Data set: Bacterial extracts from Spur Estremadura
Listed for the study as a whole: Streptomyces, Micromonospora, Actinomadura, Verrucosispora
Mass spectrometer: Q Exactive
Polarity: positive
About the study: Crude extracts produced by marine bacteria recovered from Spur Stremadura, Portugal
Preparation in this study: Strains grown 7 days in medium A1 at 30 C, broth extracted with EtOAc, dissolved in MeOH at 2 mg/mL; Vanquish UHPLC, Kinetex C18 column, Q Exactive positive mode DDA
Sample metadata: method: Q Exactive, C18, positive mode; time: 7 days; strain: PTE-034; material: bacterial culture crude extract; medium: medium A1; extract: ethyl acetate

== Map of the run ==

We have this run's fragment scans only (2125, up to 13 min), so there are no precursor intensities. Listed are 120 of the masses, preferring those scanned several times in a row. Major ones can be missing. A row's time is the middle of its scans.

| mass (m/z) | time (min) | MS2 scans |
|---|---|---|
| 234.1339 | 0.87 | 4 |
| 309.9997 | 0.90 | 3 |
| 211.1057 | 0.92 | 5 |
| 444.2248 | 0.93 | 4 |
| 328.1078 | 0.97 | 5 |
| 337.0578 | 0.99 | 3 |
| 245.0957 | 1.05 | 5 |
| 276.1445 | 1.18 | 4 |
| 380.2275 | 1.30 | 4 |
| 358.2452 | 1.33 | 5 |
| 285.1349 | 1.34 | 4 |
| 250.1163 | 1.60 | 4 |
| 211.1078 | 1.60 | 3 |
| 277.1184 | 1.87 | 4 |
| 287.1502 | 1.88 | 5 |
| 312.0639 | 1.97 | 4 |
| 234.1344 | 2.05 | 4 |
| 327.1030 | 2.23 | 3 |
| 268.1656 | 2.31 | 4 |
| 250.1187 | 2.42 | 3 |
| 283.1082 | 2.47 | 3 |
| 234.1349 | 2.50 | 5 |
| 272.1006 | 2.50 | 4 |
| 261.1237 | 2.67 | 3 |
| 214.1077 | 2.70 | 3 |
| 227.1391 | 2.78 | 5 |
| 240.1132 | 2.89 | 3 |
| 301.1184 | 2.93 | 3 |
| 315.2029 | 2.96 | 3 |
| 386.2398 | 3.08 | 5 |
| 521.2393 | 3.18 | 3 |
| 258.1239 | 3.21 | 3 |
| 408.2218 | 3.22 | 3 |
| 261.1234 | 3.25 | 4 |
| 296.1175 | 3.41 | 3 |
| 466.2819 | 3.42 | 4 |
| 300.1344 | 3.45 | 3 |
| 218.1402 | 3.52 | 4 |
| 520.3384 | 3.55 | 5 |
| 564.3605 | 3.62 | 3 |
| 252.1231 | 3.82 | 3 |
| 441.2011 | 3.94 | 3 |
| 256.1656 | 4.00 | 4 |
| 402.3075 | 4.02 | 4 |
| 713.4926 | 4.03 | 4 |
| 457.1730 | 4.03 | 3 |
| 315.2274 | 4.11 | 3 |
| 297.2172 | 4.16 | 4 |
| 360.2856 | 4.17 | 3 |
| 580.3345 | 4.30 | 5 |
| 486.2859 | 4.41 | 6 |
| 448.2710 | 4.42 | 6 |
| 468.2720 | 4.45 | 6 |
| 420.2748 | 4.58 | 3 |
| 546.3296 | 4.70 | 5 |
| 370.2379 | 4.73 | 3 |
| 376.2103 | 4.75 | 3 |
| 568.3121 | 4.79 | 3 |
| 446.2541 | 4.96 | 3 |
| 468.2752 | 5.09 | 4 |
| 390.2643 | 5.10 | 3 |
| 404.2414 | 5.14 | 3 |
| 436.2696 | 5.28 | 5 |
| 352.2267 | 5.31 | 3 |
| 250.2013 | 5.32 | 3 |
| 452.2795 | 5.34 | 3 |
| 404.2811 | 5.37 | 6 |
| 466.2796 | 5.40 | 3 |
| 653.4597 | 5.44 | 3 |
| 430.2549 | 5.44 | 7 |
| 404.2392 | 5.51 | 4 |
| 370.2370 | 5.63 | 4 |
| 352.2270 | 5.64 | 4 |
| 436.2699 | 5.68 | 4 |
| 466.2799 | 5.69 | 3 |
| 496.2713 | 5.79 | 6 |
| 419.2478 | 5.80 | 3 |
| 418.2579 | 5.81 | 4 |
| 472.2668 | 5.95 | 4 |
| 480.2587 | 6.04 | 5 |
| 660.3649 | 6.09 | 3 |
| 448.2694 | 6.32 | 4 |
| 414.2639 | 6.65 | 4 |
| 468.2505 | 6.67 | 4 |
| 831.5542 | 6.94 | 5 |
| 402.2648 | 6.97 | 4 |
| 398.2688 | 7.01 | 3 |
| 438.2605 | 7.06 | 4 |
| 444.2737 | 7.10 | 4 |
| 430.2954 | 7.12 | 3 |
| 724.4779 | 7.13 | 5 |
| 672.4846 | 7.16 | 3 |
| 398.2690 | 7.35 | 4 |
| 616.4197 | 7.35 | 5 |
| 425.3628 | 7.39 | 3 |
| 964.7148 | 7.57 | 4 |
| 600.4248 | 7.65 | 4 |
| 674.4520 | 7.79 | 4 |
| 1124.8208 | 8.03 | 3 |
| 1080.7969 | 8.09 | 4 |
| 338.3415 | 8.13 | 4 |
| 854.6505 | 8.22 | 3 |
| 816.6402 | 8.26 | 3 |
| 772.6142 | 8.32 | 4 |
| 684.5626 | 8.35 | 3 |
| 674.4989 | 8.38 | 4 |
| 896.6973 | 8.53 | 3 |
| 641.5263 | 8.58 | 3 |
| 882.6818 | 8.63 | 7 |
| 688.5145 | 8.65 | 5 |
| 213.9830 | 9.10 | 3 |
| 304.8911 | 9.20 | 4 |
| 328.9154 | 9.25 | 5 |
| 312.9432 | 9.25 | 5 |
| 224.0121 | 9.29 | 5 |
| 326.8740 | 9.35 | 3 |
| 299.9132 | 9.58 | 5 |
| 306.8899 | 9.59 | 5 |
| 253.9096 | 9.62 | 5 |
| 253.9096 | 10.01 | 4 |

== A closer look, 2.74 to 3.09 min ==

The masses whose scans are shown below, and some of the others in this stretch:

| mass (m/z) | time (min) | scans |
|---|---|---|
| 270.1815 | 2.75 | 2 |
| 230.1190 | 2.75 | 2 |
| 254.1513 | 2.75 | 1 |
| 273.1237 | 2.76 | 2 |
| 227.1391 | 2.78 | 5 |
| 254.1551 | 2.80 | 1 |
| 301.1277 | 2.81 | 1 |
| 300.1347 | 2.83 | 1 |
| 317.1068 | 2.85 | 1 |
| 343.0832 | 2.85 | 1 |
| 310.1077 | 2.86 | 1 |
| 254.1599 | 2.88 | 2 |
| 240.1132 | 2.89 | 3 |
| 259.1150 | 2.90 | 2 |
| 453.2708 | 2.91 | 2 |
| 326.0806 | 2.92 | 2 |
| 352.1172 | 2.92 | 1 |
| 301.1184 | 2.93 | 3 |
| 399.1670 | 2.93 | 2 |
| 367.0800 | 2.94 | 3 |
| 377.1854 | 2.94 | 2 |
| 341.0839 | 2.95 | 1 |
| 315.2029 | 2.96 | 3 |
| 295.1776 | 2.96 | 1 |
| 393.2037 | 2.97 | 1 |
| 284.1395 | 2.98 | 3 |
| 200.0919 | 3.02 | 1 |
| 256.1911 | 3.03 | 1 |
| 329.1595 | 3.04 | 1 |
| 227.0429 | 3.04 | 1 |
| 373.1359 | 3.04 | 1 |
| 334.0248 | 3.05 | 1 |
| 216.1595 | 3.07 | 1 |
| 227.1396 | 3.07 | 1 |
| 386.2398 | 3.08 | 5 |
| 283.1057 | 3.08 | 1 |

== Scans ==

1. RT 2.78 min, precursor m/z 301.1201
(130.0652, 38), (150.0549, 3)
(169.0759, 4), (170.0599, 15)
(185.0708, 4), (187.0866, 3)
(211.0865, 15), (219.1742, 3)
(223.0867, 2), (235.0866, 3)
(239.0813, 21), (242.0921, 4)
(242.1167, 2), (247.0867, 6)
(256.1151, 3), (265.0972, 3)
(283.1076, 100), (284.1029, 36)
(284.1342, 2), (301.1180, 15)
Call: Best ion formula, uncertain: C16H17N2O4+. This scan alone may not settle the call. (p = 0.72).
Peak assignments:
130.0652 = C9H8N+ (C7H9NO4 lost)
170.0599 = C11H8NO+ (C5H9NO3 lost)
185.0708 = C11H9N2O+ (C5H8O3 lost)
211.0865 = C13H11N2O+ (C3H6O3 lost)
239.0813 = C14H11N2O2+ (C2H6O2 lost)
247.0867 = C16H11N2O+ (3 H2O lost)
283.1076 = C16H15N2O3+ (H2O lost)
301.1180 = C16H17N2O4+ precursor

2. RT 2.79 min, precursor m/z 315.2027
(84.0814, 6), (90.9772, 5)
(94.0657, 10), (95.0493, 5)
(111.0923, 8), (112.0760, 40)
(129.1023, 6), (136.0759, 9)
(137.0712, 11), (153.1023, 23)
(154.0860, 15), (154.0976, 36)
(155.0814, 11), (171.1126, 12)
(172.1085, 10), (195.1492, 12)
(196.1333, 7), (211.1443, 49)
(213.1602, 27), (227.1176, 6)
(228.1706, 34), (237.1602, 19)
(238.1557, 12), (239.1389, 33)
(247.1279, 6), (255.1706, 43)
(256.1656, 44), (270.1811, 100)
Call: Best ion formula, uncertain: C14H27N4O4+. (p = 0.79).
Peak assignments:
84.0814 = C5H10N+
94.0657 = C6H8N+
95.0493 = C6H7O+
111.0923 = C6H11N2+
112.0760 = C6H10NO+
129.1023 = C6H13N2O+ (C8H14N2O3 lost)
136.0759 = C8H10NO+ (C6H17N3O3 lost)
137.0712 = C7H9N2O+ (C7H18N2O3 lost)
153.1023 = C8H13N2O+ (C6H14N2O3 lost)
154.0860 = C8H12NO2+ (C6H15N3O2 lost)
154.0976 = C7H12N3O+ (C7H15NO3 lost)
155.0814 = C7H11N2O2+ (C7H16N2O2 lost)
171.1126 = C8H15N2O2+ (C6H12N2O2 lost)
172.1085 = C7H14N3O2+ (C7H13NO2 lost)
195.1492 = C11H19N2O+ (C3H8N2O3 lost)
196.1333 = C11H18NO2+ (C3H9N3O2 lost)
211.1443 = C11H19N2O2+ (C3H8N2O2 lost)
213.1602 = C11H21N2O2+ (C3H6N2O2 lost)
228.1706 = C11H22N3O2+ (C3H5NO2 lost)
237.1602 = C13H21N2O2+ (CH6N2O2 lost)
238.1557 = C12H20N3O2+ (C2H7NO2 lost)
239.1389 = C12H19N2O3+ (C2H8N2O lost)
255.1706 = C13H23N2O3+ (CH4N2O lost)
256.1656 = C12H22N3O3+ (C2H5NO lost)
270.1811 = C13H24N3O3+ (CH3NO lost)

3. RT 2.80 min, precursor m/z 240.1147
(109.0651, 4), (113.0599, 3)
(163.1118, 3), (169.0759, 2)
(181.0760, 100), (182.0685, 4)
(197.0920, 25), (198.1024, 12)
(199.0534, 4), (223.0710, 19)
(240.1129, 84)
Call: Likely formula C14H13N3O ([M+H]+, ion C14H14N3O+). (p = 0.93).
Structure candidates for C14H13N3O [M+H]+, most likely first:
CC(=O)NCc1nccc2c1[nH]c1ccccc12 (in silico) (10%)
N-(4-quinoxalin-6-ylbut-3-ynyl)acetamide, CC(=O)NCCC#Cc1ccc2nccnc2c1 (5%)
N-(4-quinoxalin-2-ylbut-3-ynyl)acetamide, CC(=O)NCCC#Cc1cnc2ccccc2n1 (4%)
none of these (81%)
Peak assignments:
181.0760 = C12H9N2+ (C2H5NO lost)
198.1024 = C12H12N3+ (C2H2O lost)
240.1129 = C14H14N3O+ precursor

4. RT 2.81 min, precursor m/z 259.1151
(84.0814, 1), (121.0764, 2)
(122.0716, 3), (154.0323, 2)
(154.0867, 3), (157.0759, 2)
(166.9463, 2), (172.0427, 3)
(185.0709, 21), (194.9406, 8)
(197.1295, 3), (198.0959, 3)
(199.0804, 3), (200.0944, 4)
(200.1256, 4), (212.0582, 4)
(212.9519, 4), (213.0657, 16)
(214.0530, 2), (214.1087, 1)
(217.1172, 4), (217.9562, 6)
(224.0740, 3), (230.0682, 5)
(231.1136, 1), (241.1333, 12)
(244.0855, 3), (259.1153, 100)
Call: Best ion formula, uncertain: C10H20NaO6+. Another ion of the same compound would help confirm this.

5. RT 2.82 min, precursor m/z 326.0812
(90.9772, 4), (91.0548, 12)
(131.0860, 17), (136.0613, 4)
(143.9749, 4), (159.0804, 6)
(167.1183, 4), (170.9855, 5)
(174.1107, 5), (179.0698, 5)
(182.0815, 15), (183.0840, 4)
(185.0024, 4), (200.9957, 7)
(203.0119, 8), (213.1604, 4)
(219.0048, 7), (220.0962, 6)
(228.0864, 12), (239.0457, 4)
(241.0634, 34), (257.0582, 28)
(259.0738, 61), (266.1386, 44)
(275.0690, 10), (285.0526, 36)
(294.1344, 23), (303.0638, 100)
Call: Small ions: 131.0860 C10H11+, 91.0548 C7H7+. No formula scored well. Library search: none.

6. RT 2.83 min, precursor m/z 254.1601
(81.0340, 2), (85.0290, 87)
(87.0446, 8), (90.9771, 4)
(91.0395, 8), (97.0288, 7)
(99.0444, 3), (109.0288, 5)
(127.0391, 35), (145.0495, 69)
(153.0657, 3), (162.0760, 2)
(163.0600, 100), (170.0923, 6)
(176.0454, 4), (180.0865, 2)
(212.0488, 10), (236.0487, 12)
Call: Small ions: 170.0923 C7H12N3O2+, 91.0395 C3H7O3+. No formula scored well. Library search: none.

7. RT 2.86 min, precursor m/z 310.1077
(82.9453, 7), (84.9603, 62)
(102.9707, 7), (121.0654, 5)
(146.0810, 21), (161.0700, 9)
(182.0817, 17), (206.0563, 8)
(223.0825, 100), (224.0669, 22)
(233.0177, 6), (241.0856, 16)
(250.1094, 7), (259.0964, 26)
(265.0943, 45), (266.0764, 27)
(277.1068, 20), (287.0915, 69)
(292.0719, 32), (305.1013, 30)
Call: Small ions: 146.0810 C6H12NO3+, 121.0654 C8H9O+. No formula scored well. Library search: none.

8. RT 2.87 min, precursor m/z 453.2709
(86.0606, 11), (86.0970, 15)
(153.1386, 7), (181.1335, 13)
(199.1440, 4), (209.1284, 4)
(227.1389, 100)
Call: The ion is C22H37N4O6+. (p = 1.00).
Peak assignments:
86.0606 = C4H8NO+
86.0970 = C5H12N+
153.1386 = C9H17N2+
181.1335 = C10H17N2O+
199.1440 = C10H19N2O2+
227.1389 = C11H19N2O3+

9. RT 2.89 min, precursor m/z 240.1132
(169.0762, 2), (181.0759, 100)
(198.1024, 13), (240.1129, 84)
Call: Likely formula C14H13N3O ([M+H]+, ion C14H14N3O+). (p = 0.97).
Structure candidates for C14H13N3O [M+H]+, most likely first:
CC(=O)NCc1nccc2c1[nH]c1ccccc12 (in silico) (10%)
N-(4-quinoxalin-6-ylbut-3-ynyl)acetamide, CC(=O)NCCC#Cc1ccc2nccnc2c1 (5%)
N-(4-quinoxalin-2-ylbut-3-ynyl)acetamide, CC(=O)NCCC#Cc1cnc2ccccc2n1 (4%)
none of these (81%)
Peak assignments:
181.0759 = C12H9N2+ (C2H5NO lost)
198.1024 = C12H12N3+ (C2H2O lost)
240.1129 = C14H14N3O+ precursor

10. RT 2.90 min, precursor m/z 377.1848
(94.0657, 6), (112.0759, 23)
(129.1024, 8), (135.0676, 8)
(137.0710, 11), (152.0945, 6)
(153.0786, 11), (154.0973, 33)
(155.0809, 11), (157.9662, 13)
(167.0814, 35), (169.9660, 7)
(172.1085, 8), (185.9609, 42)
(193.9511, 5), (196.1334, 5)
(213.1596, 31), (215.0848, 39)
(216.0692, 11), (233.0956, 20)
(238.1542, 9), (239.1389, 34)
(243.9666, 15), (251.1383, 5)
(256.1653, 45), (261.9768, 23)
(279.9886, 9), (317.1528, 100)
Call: Small ions: 154.0973 C7H12N3O+, 94.0657 C6H8N+. No formula scored well. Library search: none.

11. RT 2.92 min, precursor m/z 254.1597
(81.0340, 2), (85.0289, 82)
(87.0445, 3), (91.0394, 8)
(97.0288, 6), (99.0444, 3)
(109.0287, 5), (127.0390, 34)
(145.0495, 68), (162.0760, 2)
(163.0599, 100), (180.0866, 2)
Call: Likely formula C10H20O6 ([M+NH4]+, ion C10H24NO6+). Some main peaks are unassigned, so the spectrum may be mixed.

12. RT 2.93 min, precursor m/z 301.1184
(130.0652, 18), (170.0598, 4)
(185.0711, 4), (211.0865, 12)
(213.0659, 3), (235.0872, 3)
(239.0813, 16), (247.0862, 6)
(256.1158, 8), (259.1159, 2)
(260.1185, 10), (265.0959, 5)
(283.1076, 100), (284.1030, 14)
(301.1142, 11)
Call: [M+H]+ of C16H16N2O4; best candidate, uncertain: 3,4,5-trihydroxy-1-(9H-pyrido[3,4-b]indol-1-yl)pentan-1-one, O=C(CC(O)C(O)CO)c1nccc2c1[nH]c1ccccc12. (p = 0.61). Likely class: Harmala alkaloids.
Structure candidates for C16H16N2O4 [M+H]+, most likely first:
3,4,5-trihydroxy-1-(9H-pyrido[3,4-b]indol-1-yl)pentan-1-one, O=C(CC(O)C(O)CO)c1nccc2c1[nH]c1ccccc12 (61%)
3,4,5-trihydroxy-2-(9H-pyrido[3,4-b]indol-1-yl)pentanal, O=CC(c1nccc2c1[nH]c1ccccc12)C(O)C(O)CO (3%)
none of these (36%)
Peak assignments:
130.0652 = C9H8N+ (C7H9NO4 lost)
170.0598 = C11H8NO+ (C5H9NO3 lost)
185.0711 = C11H9N2O+ (C5H8O3 lost)
211.0865 = C13H11N2O+ (C3H6O3 lost)
239.0813 = C14H11N2O2+ (C2H6O2 lost)
247.0862 = C16H11N2O+ (3 H2O lost)
265.0959 = C16H13N2O2+ (2 H2O lost)
283.1076 = C16H15N2O3+ (H2O lost)

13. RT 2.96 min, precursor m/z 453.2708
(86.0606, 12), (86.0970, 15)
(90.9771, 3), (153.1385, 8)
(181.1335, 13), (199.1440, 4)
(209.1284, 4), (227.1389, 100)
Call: The ion is C22H37N4O6+. (p = 1.00). Likely class: Carboxylic acids and derivatives.
Peak assignments:
86.0606 = C4H8NO+
86.0970 = C5H12N+
153.1385 = C9H17N2+
181.1335 = C10H17N2O+
199.1440 = C10H19N2O2+
227.1389 = C11H19N2O3+

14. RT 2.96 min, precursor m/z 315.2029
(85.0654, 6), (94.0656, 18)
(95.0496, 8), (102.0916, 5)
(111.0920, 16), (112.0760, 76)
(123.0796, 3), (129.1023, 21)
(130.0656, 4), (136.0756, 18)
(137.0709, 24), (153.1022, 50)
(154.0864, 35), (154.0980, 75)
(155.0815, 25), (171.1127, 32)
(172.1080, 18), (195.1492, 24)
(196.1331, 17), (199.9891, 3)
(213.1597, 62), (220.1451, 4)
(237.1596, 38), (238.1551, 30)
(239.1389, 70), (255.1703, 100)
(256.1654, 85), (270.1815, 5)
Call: Best ion formula, uncertain: C14H27N4O4+. (p = 0.79).
Peak assignments:
85.0654 = C5H9O+
94.0656 = C6H8N+
95.0496 = C6H7O+
102.0916 = C5H12NO+
111.0920 = C6H11N2+
112.0760 = C6H10NO+
129.1023 = C6H13N2O+ (C8H14N2O3 lost)
130.0656 = C9H8N+
136.0756 = C8H10NO+ (C6H17N3O3 lost)
137.0709 = C7H9N2O+ (C7H18N2O3 lost)
153.1022 = C8H13N2O+ (C6H14N2O3 lost)
154.0864 = C8H12NO2+ (C6H15N3O2 lost)
154.0980 = C7H12N3O+ (C7H15NO3 lost)
155.0815 = C7H11N2O2+ (C7H16N2O2 lost)
171.1127 = C8H15N2O2+ (C6H12N2O2 lost)
172.1080 = C7H14N3O2+ (C7H13NO2 lost)
195.1492 = C11H19N2O+ (C3H8N2O3 lost)
196.1331 = C11H18NO2+ (C3H9N3O2 lost)
213.1597 = C11H21N2O2+ (C3H6N2O2 lost)
220.1451 = C12H18N3O+
237.1596 = C13H21N2O2+ (CH6N2O2 lost)
238.1551 = C12H20N3O2+ (C2H7NO2 lost)
239.1389 = C12H19N2O3+ (C2H8N2O lost)
255.1703 = C13H23N2O3+ (CH4N2O lost)
256.1654 = C12H22N3O3+ (C2H5NO lost)
270.1815 = C13H24N3O3+ (CH3NO lost)

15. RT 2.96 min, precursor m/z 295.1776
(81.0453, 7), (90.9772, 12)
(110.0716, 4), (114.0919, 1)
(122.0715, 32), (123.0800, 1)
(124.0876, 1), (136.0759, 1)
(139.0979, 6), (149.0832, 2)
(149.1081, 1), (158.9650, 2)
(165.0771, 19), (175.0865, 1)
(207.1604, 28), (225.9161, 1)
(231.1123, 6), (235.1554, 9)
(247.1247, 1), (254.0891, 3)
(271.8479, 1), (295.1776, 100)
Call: Precursor loses C2H4O2 to 235.1554. Small ions: 81.0453 C4H5N2+. Ranked ion formulas (unconfirmed): C14H23N4O3+ 0.09. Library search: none.

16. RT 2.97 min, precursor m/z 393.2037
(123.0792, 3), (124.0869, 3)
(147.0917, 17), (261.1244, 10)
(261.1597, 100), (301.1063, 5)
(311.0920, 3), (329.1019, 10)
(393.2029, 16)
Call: Best ion formula, uncertain: C21H25N6O2+. This scan alone may not settle the call. (p = 0.71).
Peak assignments:
147.0917 = C9H11N2+
261.1597 = C15H21N2O2+ (C6H4N4 lost)
393.2029 = C21H25N6O2+ precursor

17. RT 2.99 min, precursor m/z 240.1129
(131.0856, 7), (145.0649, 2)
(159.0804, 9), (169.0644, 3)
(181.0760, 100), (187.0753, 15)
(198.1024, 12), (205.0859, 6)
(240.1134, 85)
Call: Likely formula C14H13N3O ([M+H]+, ion C14H14N3O+). (p = 0.94).
Structure candidates for C14H13N3O [M+H]+, most likely first:
CC(=O)NCc1nccc2c1[nH]c1ccccc12 (in silico) (10%)
N-(4-quinoxalin-6-ylbut-3-ynyl)acetamide, CC(=O)NCCC#Cc1ccc2nccnc2c1 (5%)
N-(4-quinoxalin-2-ylbut-3-ynyl)acetamide, CC(=O)NCCC#Cc1cnc2ccccc2n1 (4%)
none of these (81%)
Peak assignments:
131.0856 = C10H11+ (C4H3N3O lost)
159.0804 = C11H11O+ (C3H3N3 lost)
181.0760 = C12H9N2+ (C2H5NO lost)
187.0753 = C10H9N3O+•
198.1024 = C12H12N3+ (C2H2O lost)
240.1134 = C14H14N3O+ precursor

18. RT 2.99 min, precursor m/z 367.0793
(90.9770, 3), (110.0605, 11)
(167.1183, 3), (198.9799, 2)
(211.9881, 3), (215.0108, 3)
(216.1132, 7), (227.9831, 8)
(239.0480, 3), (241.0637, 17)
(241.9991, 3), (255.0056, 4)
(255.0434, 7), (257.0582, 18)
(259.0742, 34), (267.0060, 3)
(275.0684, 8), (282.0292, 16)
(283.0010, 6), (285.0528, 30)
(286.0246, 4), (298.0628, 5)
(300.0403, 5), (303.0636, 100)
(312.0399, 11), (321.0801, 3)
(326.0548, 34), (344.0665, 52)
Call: Precursor loses CH2O2 + H2O to 303.0636. Small ions: 110.0605 C6H8NO+. No formula scored well. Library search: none.

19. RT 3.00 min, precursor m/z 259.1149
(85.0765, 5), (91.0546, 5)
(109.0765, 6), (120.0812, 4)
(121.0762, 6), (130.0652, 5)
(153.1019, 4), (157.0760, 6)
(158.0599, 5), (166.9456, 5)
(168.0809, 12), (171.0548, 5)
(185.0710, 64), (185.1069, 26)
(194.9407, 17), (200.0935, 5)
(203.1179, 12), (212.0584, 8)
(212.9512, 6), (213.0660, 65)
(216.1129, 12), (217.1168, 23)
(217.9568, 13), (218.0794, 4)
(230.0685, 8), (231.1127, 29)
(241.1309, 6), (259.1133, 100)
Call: Comes out with scan 11, and the two masses fit one molecule, C10H20O6, as [M+NH4]+ there and [M+Na]+ here. Going by this scan only: Small ions: 130.0652 C9H8N+, 121.0762 C7H9N2+, 91.0546 C7H7+. No formula scored well. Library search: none.

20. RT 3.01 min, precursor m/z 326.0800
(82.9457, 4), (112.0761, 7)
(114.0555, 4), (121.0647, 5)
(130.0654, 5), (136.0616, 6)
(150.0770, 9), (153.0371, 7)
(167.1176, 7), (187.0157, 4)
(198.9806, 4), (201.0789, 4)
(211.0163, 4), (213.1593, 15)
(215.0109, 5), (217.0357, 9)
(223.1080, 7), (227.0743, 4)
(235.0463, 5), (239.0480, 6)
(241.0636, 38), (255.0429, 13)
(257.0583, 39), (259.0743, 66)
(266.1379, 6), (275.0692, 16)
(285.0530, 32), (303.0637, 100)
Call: Likely iron adduct ion: FeC12H20N3O4+. This scan alone may not settle the call. (p = 0.75)

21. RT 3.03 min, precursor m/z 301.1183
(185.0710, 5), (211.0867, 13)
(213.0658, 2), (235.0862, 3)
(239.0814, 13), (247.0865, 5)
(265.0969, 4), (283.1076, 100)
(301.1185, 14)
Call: [M+H]+ of C16H16N2O4; best candidate, uncertain: 3,4,5-trihydroxy-1-(9H-pyrido[3,4-b]indol-1-yl)pentan-1-one, O=C(CC(O)C(O)CO)c1nccc2c1[nH]c1ccccc12. (p = 0.64). Likely class: Harmala alkaloids.
Structure candidates for C16H16N2O4 [M+H]+, most likely first:
3,4,5-trihydroxy-1-(9H-pyrido[3,4-b]indol-1-yl)pentan-1-one, O=C(CC(O)C(O)CO)c1nccc2c1[nH]c1ccccc12 (64%)
3,4,5-trihydroxy-2-(9H-pyrido[3,4-b]indol-1-yl)pentanal, O=CC(c1nccc2c1[nH]c1ccccc12)C(O)C(O)CO (3%)
none of these (33%)
Peak assignments:
185.0710 = C11H9N2O+ (C5H8O3 lost)
211.0867 = C13H11N2O+ (C3H6O3 lost)
239.0814 = C14H11N2O2+ (C2H6O2 lost)
247.0865 = C16H11N2O+ (3 H2O lost)
265.0969 = C16H13N2O2+ (2 H2O lost)
283.1076 = C16H15N2O3+ (H2O lost)
301.1185 = C16H17N2O4+ precursor

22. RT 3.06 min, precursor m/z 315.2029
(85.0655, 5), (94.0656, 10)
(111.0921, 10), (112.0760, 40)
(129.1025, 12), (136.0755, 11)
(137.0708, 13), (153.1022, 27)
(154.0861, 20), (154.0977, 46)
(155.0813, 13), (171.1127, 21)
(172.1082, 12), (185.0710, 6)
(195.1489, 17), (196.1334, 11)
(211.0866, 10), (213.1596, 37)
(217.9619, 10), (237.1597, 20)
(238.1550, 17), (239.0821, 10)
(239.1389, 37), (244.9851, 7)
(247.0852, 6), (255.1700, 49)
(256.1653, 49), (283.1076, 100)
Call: Best ion formula, uncertain: C14H27N4O4+. (p = 0.79).
Peak assignments:
85.0655 = C5H9O+
94.0656 = C6H8N+
111.0921 = C6H11N2+
112.0760 = C6H10NO+
129.1025 = C6H13N2O+ (C8H14N2O3 lost)
136.0755 = C8H10NO+ (C6H17N3O3 lost)
137.0708 = C7H9N2O+ (C7H18N2O3 lost)
153.1022 = C8H13N2O+ (C6H14N2O3 lost)
154.0861 = C8H12NO2+ (C6H15N3O2 lost)
154.0977 = C7H12N3O+ (C7H15NO3 lost)
155.0813 = C7H11N2O2+ (C7H16N2O2 lost)
171.1127 = C8H15N2O2+ (C6H12N2O2 lost)
172.1082 = C7H14N3O2+ (C7H13NO2 lost)
195.1489 = C11H19N2O+ (C3H8N2O3 lost)
196.1334 = C11H18NO2+ (C3H9N3O2 lost)
213.1596 = C11H21N2O2+ (C3H6N2O2 lost)
237.1597 = C13H21N2O2+ (CH6N2O2 lost)
238.1550 = C12H20N3O2+ (C2H7NO2 lost)
239.1389 = C12H19N2O3+ (C2H8N2O lost)
255.1700 = C13H23N2O3+ (CH4N2O lost)
256.1653 = C12H22N3O3+ (C2H5NO lost)

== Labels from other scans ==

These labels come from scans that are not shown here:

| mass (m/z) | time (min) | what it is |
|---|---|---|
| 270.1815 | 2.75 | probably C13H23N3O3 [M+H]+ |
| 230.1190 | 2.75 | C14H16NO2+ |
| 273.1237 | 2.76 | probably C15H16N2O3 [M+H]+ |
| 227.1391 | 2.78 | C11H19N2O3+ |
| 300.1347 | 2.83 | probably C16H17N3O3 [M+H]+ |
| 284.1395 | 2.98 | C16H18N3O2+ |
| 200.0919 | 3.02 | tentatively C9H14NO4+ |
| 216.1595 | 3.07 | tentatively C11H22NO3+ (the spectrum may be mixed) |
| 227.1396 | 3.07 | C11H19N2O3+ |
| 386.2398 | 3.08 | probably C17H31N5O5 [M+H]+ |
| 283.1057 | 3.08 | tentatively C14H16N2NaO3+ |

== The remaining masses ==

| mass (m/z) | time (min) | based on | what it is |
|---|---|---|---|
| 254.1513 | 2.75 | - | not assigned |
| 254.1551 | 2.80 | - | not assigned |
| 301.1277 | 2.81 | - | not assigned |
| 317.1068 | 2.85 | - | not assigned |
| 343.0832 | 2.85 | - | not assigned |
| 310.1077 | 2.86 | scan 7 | not assigned |
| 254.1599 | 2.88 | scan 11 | probably C10H20O6 [M+NH4]+ (the spectrum may be mixed) |
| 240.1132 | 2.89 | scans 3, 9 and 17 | probably C14H13N3O [M+H]+ |
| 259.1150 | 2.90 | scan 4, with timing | probably [M+Na]+ of the molecule that gives 254.1599 (C10H20O6) |
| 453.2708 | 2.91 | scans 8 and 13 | C22H37N4O6+ |
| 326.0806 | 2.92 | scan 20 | probably an iron adduct ion |
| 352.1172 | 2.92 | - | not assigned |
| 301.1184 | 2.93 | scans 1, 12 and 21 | tentatively 3,4,5-trihydroxy-1-(9H-pyrido[3,4-b]indol-1-yl)pentan-1-one, C16H16N2O4 [M+H]+ |
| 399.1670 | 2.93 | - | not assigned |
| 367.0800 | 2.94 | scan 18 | not assigned |
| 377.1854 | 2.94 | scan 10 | not assigned |
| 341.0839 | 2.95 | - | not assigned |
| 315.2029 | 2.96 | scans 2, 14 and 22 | tentatively C14H27N4O4+ |
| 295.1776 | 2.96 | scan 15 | not assigned |
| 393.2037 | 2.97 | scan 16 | tentatively C21H25N6O2+ |
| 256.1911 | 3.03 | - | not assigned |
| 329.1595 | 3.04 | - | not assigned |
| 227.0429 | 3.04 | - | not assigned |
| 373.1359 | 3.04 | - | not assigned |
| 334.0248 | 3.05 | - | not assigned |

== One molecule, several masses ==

- At 2.88 min, 2 masses probably come from one molecule, C10H20O6: 254.1599 [M+NH4]+ and 259.1150 [M+Na]+.